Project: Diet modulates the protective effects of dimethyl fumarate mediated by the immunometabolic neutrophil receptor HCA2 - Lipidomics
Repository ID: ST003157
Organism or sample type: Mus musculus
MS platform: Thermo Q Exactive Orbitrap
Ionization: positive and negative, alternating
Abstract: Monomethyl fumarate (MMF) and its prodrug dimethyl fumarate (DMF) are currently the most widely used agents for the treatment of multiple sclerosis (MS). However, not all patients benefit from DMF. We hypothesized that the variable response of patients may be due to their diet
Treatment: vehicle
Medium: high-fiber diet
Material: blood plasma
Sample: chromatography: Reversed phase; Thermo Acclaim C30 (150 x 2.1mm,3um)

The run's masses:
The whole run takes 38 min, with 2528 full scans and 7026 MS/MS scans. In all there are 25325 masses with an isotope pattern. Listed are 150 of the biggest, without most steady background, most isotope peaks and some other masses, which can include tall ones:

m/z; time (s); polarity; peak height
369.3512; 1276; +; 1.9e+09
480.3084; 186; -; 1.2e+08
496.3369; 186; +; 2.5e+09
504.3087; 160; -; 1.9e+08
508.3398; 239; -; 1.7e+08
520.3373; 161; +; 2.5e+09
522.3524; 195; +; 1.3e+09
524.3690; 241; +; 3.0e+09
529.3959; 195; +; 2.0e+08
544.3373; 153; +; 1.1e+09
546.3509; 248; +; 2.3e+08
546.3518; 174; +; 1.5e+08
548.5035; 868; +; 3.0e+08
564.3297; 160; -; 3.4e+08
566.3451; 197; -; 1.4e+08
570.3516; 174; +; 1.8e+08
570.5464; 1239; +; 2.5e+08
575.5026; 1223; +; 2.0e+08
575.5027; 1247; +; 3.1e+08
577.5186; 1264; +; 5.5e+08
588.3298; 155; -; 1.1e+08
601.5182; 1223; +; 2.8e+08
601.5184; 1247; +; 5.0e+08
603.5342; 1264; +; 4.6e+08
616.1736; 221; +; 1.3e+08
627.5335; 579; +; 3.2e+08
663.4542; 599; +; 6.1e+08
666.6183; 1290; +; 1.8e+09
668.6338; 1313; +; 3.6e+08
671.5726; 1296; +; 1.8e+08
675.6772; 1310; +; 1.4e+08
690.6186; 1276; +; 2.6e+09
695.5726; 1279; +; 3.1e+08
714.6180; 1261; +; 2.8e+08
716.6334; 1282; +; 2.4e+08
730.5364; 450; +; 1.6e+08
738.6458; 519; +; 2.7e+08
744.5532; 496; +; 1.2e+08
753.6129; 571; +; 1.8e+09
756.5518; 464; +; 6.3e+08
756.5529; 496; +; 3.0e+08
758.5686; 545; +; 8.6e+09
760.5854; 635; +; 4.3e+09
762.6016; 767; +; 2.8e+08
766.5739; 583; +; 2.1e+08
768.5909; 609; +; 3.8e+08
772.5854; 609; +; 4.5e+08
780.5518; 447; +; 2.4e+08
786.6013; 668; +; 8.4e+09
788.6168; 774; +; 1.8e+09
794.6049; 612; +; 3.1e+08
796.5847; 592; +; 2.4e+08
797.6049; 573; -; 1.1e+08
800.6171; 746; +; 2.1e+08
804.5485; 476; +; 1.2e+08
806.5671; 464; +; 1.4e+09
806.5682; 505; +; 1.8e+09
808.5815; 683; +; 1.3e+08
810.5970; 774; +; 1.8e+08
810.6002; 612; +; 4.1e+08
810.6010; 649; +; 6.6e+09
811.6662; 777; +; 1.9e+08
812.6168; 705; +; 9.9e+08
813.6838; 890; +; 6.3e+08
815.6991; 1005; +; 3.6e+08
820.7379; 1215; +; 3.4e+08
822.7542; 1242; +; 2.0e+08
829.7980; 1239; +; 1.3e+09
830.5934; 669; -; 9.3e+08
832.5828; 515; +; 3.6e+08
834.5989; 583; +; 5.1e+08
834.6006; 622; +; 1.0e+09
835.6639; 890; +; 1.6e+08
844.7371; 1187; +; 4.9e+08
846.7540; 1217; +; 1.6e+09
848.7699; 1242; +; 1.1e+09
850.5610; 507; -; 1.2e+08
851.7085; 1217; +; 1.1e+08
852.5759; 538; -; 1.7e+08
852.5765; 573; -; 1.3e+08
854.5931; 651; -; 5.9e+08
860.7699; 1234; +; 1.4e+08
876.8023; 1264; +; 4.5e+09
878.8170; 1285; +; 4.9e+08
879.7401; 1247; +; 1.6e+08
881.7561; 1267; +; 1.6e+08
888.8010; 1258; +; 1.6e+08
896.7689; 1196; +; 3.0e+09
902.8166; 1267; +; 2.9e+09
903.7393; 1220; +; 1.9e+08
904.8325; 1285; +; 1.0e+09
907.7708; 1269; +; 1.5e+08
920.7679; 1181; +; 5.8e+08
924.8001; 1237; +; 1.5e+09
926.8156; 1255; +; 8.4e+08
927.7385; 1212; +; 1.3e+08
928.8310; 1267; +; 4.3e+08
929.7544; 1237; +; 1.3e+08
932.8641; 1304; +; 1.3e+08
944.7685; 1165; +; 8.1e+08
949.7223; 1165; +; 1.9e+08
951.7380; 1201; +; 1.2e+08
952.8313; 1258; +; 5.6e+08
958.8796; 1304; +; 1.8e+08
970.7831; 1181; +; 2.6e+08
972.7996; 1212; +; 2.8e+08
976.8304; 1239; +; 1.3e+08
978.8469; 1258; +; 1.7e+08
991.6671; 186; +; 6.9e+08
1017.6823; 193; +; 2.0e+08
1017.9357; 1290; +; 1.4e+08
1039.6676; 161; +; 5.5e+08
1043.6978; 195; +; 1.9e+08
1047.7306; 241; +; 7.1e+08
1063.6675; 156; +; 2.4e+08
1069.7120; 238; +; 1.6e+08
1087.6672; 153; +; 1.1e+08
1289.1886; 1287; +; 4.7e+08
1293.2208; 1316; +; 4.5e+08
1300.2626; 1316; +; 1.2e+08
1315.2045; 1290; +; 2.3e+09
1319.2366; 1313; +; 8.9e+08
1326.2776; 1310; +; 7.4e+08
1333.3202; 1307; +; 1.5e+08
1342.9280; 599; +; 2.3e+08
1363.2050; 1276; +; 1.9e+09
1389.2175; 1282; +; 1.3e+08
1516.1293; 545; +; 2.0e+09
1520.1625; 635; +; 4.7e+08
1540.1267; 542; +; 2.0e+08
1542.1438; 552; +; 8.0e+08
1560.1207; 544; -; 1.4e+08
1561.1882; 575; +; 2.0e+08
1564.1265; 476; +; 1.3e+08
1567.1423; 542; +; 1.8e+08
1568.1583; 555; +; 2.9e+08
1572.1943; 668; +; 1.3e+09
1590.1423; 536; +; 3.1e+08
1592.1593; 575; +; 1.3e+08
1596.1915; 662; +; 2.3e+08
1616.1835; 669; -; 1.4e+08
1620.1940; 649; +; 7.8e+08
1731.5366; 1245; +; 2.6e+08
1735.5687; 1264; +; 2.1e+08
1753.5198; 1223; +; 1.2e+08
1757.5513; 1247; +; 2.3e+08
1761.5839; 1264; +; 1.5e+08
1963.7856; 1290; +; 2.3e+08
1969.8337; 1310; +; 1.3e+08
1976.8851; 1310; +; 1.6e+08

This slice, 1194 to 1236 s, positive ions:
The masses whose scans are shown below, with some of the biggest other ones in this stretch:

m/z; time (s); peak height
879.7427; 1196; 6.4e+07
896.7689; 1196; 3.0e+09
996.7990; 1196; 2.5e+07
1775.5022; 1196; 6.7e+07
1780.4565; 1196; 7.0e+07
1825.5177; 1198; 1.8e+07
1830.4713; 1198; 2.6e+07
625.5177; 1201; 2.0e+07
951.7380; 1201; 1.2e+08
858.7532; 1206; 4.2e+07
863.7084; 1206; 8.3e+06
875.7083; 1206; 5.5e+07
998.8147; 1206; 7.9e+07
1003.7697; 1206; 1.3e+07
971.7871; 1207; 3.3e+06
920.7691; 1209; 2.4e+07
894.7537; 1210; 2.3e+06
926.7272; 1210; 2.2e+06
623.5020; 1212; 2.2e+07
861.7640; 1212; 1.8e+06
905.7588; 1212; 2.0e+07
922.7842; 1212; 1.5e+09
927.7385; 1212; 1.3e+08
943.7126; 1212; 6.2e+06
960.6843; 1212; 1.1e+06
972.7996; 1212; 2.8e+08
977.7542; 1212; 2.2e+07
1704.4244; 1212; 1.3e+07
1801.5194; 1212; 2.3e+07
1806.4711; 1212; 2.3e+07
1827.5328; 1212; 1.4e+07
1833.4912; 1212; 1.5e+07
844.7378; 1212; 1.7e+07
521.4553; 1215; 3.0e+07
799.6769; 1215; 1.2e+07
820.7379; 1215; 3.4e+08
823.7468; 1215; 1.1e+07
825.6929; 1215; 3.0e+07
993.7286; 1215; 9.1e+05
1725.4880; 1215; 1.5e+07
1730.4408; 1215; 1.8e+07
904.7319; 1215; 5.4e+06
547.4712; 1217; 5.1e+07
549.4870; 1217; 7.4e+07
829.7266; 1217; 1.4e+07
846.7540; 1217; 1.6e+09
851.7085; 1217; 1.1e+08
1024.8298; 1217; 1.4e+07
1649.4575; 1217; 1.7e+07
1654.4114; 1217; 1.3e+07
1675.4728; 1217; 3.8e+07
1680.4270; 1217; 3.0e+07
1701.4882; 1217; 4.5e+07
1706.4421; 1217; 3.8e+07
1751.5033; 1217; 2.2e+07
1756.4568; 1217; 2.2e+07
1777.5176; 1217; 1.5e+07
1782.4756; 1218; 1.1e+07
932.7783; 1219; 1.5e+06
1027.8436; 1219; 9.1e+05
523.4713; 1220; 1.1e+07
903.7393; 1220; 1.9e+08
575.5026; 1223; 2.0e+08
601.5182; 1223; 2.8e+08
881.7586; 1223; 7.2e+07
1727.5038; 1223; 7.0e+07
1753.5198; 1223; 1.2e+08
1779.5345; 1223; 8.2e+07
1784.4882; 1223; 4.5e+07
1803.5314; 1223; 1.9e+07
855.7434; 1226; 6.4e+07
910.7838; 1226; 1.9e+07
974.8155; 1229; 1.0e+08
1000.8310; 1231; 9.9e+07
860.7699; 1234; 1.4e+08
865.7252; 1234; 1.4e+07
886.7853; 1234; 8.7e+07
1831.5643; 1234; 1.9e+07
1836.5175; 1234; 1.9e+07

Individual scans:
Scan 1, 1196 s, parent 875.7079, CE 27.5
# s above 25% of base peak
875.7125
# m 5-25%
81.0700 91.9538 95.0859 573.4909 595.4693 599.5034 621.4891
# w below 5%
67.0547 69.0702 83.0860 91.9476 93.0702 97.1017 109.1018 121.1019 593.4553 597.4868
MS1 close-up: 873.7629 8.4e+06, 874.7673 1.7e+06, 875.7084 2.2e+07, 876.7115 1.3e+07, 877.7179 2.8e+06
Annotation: Assigned ions: 121.1019 C9H13+, 95.0859 C7H11+, 93.0702 C7H9+, 83.0860 C6H11+, 81.0700 C6H9+, 67.0547 C5H7+. Ion formula probably C55H96NaO6+.

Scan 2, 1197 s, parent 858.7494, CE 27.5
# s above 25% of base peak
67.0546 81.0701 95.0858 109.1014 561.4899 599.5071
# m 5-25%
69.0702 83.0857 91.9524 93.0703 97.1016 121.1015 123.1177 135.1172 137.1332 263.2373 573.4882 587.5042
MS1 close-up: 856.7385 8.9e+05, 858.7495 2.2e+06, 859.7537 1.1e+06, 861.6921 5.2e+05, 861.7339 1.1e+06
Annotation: Level 3: TG 51:4 | C54H96O6 | [M+NH4]+. Only the total of carbons and double bonds is known.

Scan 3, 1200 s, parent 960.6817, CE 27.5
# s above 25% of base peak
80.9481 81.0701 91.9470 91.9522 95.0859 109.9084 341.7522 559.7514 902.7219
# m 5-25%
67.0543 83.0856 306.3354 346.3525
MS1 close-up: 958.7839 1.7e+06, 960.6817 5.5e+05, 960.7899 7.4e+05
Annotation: Low-mass fragments fit 95.0859 C7H11+, 83.0856 C6H11+, 81.0701 C6H9+, 67.0543 C5H7+. The spectrum may be mixed.

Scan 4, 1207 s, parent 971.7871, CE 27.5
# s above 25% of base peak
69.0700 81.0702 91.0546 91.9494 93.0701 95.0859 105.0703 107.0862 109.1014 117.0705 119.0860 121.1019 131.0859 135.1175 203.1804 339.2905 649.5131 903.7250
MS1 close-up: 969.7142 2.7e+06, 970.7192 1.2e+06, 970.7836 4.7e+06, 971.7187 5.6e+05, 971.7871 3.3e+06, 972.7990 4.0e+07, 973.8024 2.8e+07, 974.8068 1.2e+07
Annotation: Losses from the precursor: C5H8 to 903.7250. Low-mass fragments fit 131.0859 C10H11+, 95.0859 C7H11+, 93.0701 C7H9+, 91.0546 C7H7+, 81.0702 C6H9+.

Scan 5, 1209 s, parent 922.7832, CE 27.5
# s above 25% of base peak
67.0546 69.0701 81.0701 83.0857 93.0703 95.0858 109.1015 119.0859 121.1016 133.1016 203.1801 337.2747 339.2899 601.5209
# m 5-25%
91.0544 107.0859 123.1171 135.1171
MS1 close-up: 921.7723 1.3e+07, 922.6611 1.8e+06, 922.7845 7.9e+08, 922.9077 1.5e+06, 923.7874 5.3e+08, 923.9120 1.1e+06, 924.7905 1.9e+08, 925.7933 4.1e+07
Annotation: Fragments: 601.5209 C39H69O4+, 95.0858 C7H11+, 81.0701 C6H9+, 67.0546 C5H7+. Level 3: TG 56:7 | C59H100O6 | [M+NH4]+. Sum composition; the individual chains are not resolved.

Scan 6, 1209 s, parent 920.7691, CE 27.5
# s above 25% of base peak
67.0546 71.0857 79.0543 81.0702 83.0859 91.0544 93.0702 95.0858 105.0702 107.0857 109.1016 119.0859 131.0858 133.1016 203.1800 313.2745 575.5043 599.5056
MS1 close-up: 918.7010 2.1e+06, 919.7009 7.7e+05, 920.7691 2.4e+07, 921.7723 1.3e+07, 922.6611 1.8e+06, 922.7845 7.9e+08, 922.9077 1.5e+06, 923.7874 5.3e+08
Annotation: triacylglycerol; TG 56:8; C59H98O6; [M+NH4]+.

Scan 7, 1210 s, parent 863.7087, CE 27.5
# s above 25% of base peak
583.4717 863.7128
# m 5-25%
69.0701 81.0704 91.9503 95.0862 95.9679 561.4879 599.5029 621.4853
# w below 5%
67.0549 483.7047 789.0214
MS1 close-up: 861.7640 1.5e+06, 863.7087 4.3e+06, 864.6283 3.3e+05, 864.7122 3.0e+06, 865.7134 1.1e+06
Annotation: This mass peaks at the same time as that of scan 2, and the two masses fit one molecule, C54H96O6, as [M+NH4]+ there and [M+Na]+ here. That would make the ion C54H96NaO6+.

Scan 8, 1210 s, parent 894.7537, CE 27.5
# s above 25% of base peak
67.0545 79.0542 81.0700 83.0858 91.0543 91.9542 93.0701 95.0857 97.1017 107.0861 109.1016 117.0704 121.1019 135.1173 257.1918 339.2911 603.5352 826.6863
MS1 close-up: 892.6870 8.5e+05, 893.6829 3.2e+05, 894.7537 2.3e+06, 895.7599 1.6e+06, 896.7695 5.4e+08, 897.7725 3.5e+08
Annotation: Composition C57H100NO6+; not identified further. Class: Glycerolipids.

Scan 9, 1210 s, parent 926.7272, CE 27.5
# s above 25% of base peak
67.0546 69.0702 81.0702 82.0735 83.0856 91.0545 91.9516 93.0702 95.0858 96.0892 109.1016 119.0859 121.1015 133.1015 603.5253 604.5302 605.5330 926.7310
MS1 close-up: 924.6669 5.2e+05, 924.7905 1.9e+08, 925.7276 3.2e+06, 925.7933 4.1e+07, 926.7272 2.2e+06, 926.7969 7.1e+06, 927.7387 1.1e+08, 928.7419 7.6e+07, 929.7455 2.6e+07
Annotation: Ion formula probably C59H98NaO6+. The spectrum may be mixed.

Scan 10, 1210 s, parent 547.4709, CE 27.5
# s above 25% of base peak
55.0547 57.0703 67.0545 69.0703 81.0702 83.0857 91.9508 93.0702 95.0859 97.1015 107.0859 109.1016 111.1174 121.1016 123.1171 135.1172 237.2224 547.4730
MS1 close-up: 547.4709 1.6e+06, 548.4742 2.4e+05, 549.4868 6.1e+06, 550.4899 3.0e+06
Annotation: C35H63O4+; most likely C35H64O5 as [M+H-H2O]+. No structure assigned. Class: Glycerolipids.

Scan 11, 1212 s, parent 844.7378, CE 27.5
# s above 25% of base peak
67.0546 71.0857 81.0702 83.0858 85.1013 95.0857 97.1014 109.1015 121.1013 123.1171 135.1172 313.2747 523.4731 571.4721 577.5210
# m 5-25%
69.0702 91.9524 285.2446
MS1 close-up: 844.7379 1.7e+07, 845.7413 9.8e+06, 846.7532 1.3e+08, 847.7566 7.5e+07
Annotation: triacylglycerol; TG 50:4; C53H94O6; [M+NH4]+. Only the total of carbons and double bonds is known.

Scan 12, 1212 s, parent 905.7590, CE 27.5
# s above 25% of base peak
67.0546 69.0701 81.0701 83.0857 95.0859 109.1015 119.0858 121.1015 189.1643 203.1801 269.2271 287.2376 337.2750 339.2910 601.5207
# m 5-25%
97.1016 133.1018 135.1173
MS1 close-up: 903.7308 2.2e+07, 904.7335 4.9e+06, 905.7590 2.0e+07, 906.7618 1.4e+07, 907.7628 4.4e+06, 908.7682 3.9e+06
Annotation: C59H101O6+; most likely C59H100O6 as [M+H]+. No structure assigned.

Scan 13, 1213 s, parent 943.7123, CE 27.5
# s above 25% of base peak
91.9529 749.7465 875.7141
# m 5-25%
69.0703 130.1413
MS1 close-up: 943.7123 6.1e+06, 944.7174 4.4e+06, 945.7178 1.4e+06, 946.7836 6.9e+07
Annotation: Appears at about the same time as scan 5, and together they fit one molecule, C59H100O6, as [M+NH4]+ there and [M+K]+ here. So this ion is probably C59H100KO6+.

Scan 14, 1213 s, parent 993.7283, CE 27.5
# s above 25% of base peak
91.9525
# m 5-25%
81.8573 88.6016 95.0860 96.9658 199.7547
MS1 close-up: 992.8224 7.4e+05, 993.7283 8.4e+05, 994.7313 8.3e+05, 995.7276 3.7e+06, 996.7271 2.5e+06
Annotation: Ion formula probably C63H102KO6+. This ion alone may not settle the call. Some main peaks are unassigned, so the spectrum may be mixed.

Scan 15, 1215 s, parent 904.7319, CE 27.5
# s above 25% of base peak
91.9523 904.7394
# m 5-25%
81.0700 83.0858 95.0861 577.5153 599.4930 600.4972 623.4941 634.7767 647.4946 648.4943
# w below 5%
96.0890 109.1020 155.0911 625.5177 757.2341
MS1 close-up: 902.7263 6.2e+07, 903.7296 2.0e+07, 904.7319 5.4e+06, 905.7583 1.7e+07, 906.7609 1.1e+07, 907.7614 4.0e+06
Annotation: Ion formula probably C56H99NNaO6+. This ion alone may not settle the call.

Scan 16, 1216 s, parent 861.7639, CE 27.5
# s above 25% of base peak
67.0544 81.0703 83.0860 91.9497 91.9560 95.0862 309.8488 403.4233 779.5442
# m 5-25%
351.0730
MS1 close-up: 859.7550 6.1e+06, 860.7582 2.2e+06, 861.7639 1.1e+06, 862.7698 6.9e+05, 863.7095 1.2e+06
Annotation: Ion formula probably C53H101N2O6+. This ion alone may not settle the call. Some main peaks are unassigned, so the spectrum may be mixed.

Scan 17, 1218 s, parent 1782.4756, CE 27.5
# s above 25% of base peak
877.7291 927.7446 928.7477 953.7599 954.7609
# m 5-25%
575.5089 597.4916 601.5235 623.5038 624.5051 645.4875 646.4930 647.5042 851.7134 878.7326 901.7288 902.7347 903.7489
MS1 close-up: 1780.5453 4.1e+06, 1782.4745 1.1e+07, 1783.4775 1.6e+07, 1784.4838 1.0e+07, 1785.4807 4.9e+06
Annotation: Ion formula probably C116H197O12+. This ion alone may not settle the call. Some main peaks are unassigned, so the spectrum may be mixed.

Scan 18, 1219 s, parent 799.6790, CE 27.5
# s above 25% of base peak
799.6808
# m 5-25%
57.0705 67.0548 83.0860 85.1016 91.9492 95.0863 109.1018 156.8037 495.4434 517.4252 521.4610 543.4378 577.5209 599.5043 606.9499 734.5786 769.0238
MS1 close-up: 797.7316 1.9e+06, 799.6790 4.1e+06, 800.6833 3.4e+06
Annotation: Fragment formulas: 543.4378 C33H60NaO4+, 95.0863 C7H11+. C49H92NaO6+; most likely C49H92O6 as [M+Na]+. No structure assigned.

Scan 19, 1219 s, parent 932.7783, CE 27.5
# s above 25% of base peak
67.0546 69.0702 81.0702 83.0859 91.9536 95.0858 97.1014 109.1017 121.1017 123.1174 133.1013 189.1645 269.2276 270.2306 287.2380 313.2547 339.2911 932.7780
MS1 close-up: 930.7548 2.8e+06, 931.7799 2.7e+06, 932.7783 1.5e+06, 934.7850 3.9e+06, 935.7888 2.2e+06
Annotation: Low-mass fragments fit 121.1017 C9H13+, 109.1017 C8H13+, 95.0858 C7H11+, 83.0859 C6H11+, 81.0702 C6H9+.

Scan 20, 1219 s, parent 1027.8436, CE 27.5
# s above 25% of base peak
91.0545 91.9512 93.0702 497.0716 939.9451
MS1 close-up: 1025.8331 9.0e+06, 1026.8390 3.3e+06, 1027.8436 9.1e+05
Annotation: Ion formula probably C67H112NO6+. What was isolated is the M+1 isotope of that ion.

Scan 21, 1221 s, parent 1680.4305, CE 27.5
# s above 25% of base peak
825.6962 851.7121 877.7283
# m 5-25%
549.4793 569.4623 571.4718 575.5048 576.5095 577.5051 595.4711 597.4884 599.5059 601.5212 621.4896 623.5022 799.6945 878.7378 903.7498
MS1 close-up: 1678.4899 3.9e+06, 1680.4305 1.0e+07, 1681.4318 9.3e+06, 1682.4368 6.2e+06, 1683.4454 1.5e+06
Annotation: Composition C106H192NaO12+; not identified further. This ion alone may not settle the call. Some main peaks are unassigned, so the spectrum may be mixed.

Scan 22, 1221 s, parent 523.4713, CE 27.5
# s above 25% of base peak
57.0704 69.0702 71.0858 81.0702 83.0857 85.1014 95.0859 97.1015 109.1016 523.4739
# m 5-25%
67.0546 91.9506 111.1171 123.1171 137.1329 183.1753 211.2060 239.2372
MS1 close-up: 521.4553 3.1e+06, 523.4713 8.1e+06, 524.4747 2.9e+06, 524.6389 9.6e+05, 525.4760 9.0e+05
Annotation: C33H63O4+; most likely C33H64O5 as [M+H-H2O]+. No structure assigned. Class: Glycerolipids.

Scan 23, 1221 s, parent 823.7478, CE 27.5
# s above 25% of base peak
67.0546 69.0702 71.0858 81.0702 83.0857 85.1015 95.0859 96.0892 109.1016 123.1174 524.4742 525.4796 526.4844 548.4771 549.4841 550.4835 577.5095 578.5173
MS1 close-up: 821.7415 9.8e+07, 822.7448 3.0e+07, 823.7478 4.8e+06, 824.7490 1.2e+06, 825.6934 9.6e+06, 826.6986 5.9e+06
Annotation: Ion formula probably C50H99N2O6+. This ion alone may not settle the call.

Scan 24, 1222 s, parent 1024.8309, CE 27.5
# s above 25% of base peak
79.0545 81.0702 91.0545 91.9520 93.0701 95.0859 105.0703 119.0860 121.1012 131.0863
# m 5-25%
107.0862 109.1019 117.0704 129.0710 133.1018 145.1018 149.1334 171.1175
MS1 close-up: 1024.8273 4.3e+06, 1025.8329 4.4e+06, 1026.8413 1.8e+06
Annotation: Fragment formulas: 131.0863 C10H11+, 95.0859 C7H11+, 81.0702 C6H9+. Ion formula probably C67H110NO6+.

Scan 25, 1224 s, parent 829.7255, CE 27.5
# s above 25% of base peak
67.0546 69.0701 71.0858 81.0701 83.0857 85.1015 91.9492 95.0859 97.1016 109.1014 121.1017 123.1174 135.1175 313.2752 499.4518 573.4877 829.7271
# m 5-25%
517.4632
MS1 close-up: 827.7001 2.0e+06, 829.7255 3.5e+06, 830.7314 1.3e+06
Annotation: Assigned product ions: 109.1014 C8H13+, 95.0859 C7H11+, 81.0701 C6H9+. Ion formula probably C53H97O6+.

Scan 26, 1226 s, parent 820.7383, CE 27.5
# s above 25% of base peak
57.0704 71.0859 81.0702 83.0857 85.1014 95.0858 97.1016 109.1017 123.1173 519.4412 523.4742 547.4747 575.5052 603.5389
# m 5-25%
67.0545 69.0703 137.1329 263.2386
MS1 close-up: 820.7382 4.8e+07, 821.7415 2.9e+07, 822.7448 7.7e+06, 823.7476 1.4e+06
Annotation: [M+NH4]+ of TG 48:2, C51H94O6 (rule-based lipid annotation).

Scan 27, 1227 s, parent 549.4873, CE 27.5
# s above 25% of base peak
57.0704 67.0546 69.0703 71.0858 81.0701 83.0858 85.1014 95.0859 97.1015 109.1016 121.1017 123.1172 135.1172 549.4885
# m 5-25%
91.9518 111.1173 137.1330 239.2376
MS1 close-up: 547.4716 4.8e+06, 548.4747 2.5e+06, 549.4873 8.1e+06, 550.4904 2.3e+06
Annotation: Assigned ions: 95.0859 C7H11+, 57.0704 C4H9+. Composition C35H65O4+; not identified further. Class: Glycerolipids.

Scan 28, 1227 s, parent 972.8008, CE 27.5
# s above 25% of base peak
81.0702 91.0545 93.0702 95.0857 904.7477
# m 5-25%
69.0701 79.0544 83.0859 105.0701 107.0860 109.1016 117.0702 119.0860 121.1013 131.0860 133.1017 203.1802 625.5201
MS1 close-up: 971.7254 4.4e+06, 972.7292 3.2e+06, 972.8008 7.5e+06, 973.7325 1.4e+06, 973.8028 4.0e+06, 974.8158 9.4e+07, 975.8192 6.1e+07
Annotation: This mass peaks at the same time as that of scan 14, and together they fit one molecule, C63H102O6, as [M+K]+ there and [M+NH4]+ here. That would make the ion C63H106NO6+.

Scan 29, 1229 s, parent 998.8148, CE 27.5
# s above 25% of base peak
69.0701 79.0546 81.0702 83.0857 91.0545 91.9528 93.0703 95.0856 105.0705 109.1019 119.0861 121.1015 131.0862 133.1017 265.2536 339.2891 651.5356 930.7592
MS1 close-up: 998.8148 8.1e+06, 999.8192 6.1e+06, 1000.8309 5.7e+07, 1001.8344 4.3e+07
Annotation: Assigned ions: 651.5356 C43H71O4+, 95.0856 C7H11+, 91.0545 C7H7+, 81.0702 C6H9+. Composition C65H108NO6+; not identified further. Class: Glycerolipids.

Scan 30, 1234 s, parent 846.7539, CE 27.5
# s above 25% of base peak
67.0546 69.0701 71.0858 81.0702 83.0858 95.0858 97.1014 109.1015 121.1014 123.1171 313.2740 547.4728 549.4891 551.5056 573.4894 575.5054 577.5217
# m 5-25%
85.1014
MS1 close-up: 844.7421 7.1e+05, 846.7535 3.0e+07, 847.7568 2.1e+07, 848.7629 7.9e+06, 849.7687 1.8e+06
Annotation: Elutes with scan 25, and the two masses fit one molecule, C53H96O6, as [M+H]+ there and [M+NH4]+ here. Peaks explained: 573.4894 C37H65O4+, 549.4891 C35H65O4+, 95.0858 C7H11+. Lipid: TG 50:3 (C53H96O6, [M+NH4]+).

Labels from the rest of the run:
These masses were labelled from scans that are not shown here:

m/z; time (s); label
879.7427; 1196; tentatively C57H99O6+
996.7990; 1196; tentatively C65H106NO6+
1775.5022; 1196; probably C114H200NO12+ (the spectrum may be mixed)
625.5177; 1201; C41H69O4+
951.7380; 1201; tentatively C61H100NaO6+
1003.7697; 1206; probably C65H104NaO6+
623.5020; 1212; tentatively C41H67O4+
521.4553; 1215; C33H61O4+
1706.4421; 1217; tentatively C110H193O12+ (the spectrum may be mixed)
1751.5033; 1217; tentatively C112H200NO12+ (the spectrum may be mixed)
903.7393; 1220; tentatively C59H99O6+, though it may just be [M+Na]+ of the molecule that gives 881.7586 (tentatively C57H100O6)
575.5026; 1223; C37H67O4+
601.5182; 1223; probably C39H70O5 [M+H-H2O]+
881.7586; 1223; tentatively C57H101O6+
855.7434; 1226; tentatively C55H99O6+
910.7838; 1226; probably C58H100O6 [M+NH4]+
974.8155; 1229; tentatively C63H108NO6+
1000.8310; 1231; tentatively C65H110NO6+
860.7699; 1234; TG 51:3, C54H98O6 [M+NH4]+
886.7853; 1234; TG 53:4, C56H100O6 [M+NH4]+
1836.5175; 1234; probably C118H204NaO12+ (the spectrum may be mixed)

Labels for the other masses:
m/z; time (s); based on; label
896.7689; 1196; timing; probably [M+NH4]+ of the molecule that gives 879.7427 (tentatively C57H98O6)
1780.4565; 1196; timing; probably [2M+Na]+ of the molecule that gives 879.7427 (tentatively C57H98O6)
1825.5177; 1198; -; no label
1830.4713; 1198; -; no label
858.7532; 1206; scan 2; TG 51:4, C54H96O6 [M+NH4]+
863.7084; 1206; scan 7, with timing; probably [M+Na]+ of the molecule that gives 858.7532 (TG 51:4)
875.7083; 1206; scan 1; tentatively C55H96NaO6+
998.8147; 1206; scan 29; C65H108NO6+
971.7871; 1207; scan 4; no label
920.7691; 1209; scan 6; TG 56:8, C59H98O6 [M+NH4]+
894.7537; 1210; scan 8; C57H100NO6+
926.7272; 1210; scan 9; perhaps an isotope peak of C59H98NaO6+
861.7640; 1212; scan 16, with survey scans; probably an isotope peak of 858.7532, and not the ion that its scan alone suggests
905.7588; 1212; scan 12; probably C59H100O6 [M+H]+
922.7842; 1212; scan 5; TG 56:7, C59H100O6 [M+NH4]+
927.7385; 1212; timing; probably [M+Na]+ of the molecule that gives 922.7842 (TG 56:7)
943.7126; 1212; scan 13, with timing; probably [M+K]+ of the molecule that gives 922.7842 (TG 56:7)
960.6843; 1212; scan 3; no label
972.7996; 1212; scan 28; C63H106NO6+, which with 977.7542 and 993.7286 fits [M+NH4]+ of C63H102O6
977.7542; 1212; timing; probably [M+Na]+ of the molecule that gives 972.7996 (C63H102O6)
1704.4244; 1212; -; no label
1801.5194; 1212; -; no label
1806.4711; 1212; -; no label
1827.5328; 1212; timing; probably [2M+NH4]+ of the molecule that gives 922.7842 (TG 56:7)
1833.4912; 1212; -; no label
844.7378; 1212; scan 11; TG 50:4, C53H94O6 [M+NH4]+
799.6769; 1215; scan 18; probably C49H92O6 [M+Na]+
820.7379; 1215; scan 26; TG 48:2, C51H94O6 [M+NH4]+
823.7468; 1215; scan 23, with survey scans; probably an isotope peak of 820.7379, and not the ion that its scan alone suggests
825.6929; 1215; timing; probably [M+Na]+ of the molecule that gives 820.7379 (TG 48:2)
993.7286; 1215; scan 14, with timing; probably [M+K]+ of the molecule that gives 972.7996 (C63H102O6)
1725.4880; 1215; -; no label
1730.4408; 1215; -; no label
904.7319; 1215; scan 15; tentatively C56H99NNaO6+
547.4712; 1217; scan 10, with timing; C35H63O4+, probably an in-source fragment of the molecule that gives 846.7540 (TG 50:3)
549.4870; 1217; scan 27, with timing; C35H65O4+, probably an in-source fragment of the molecule that gives 846.7540 (TG 50:3)
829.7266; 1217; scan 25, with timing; probably [M+H]+ of the molecule that gives 846.7540 (TG 50:3)
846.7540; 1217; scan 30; TG 50:3, C53H96O6 [M+NH4]+
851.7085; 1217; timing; probably [M+Na]+ of the molecule that gives 846.7540 (TG 50:3)
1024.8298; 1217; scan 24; tentatively C67H110NO6+
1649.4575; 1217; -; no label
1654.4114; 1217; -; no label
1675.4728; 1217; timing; probably [2M+NH4]+ of the molecule that gives 846.7540 (TG 50:3)
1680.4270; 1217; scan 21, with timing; probably [2M+Na]+ of the molecule that gives 846.7540 (TG 50:3)
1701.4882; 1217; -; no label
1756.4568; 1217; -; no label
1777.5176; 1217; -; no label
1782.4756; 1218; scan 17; tentatively C116H197O12+ (the spectrum may be mixed)
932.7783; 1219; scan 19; no label
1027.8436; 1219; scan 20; perhaps an isotope peak of C67H112NO6+
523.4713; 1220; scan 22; probably C33H64O5 [M+H-H2O]+
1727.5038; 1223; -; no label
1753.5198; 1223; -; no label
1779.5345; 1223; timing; probably [2M+NH4]+ of the molecule that gives 881.7586 (tentatively C57H100O6)
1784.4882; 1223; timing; probably [2M+Na]+ of the molecule that gives 881.7586 (tentatively C57H100O6)
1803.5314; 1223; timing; probably [2M+NH4]+ of the molecule that gives 910.7838 (C58H100O6)
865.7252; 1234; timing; probably [M+Na]+ of the molecule that gives 860.7699 (TG 51:3)
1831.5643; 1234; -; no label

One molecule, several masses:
- At 1196 s, 3 masses probably come from one molecule, C57H98O6: 879.7427 [M+H]+, 896.7689 [M+NH4]+ and 1780.4565 [2M+Na]+.
- At 1206 s, 2 masses probably come from one molecule, TG 51:4 (C54H96O6): 858.7532 [M+NH4]+ and 863.7084 [M+Na]+.
- At 1212 s, 4 masses probably come from one molecule, TG 56:7 (C59H100O6): 922.7842 [M+NH4]+, 927.7385 [M+Na]+, 943.7126 [M+K]+ and 1827.5328 [2M+NH4]+.
- At 1212 s, 3 masses probably come from one molecule, C63H102O6: 972.7996 [M+NH4]+, 977.7542 [M+Na]+ and 993.7286 [M+K]+.
- At 1215 s, 2 masses probably come from one molecule, TG 48:2 (C51H94O6): 820.7379 [M+NH4]+ and 825.6929 [M+Na]+.
- At 1217 s, 7 masses probably come from one molecule, TG 50:3 (C53H96O6): 846.7540 [M+NH4]+, 829.7266 [M+H]+, 851.7085 [M+Na]+, 1680.4270 [2M+Na]+, 1675.4728 [2M+NH4]+, 547.4712 fragment and 549.4870 fragment.
- At 1223 s, 3 masses probably come from one molecule, C57H100O6: 881.7586 [M+H]+, 1784.4882 [2M+Na]+ and 1779.5345 [2M+NH4]+.
- At 1226 s, 2 masses probably come from one molecule, C58H100O6: 910.7838 [M+NH4]+ and 1803.5314 [2M+NH4]+.
- At 1234 s, 2 masses probably come from one molecule, TG 51:3 (C54H98O6): 860.7699 [M+NH4]+ and 865.7252 [M+Na]+.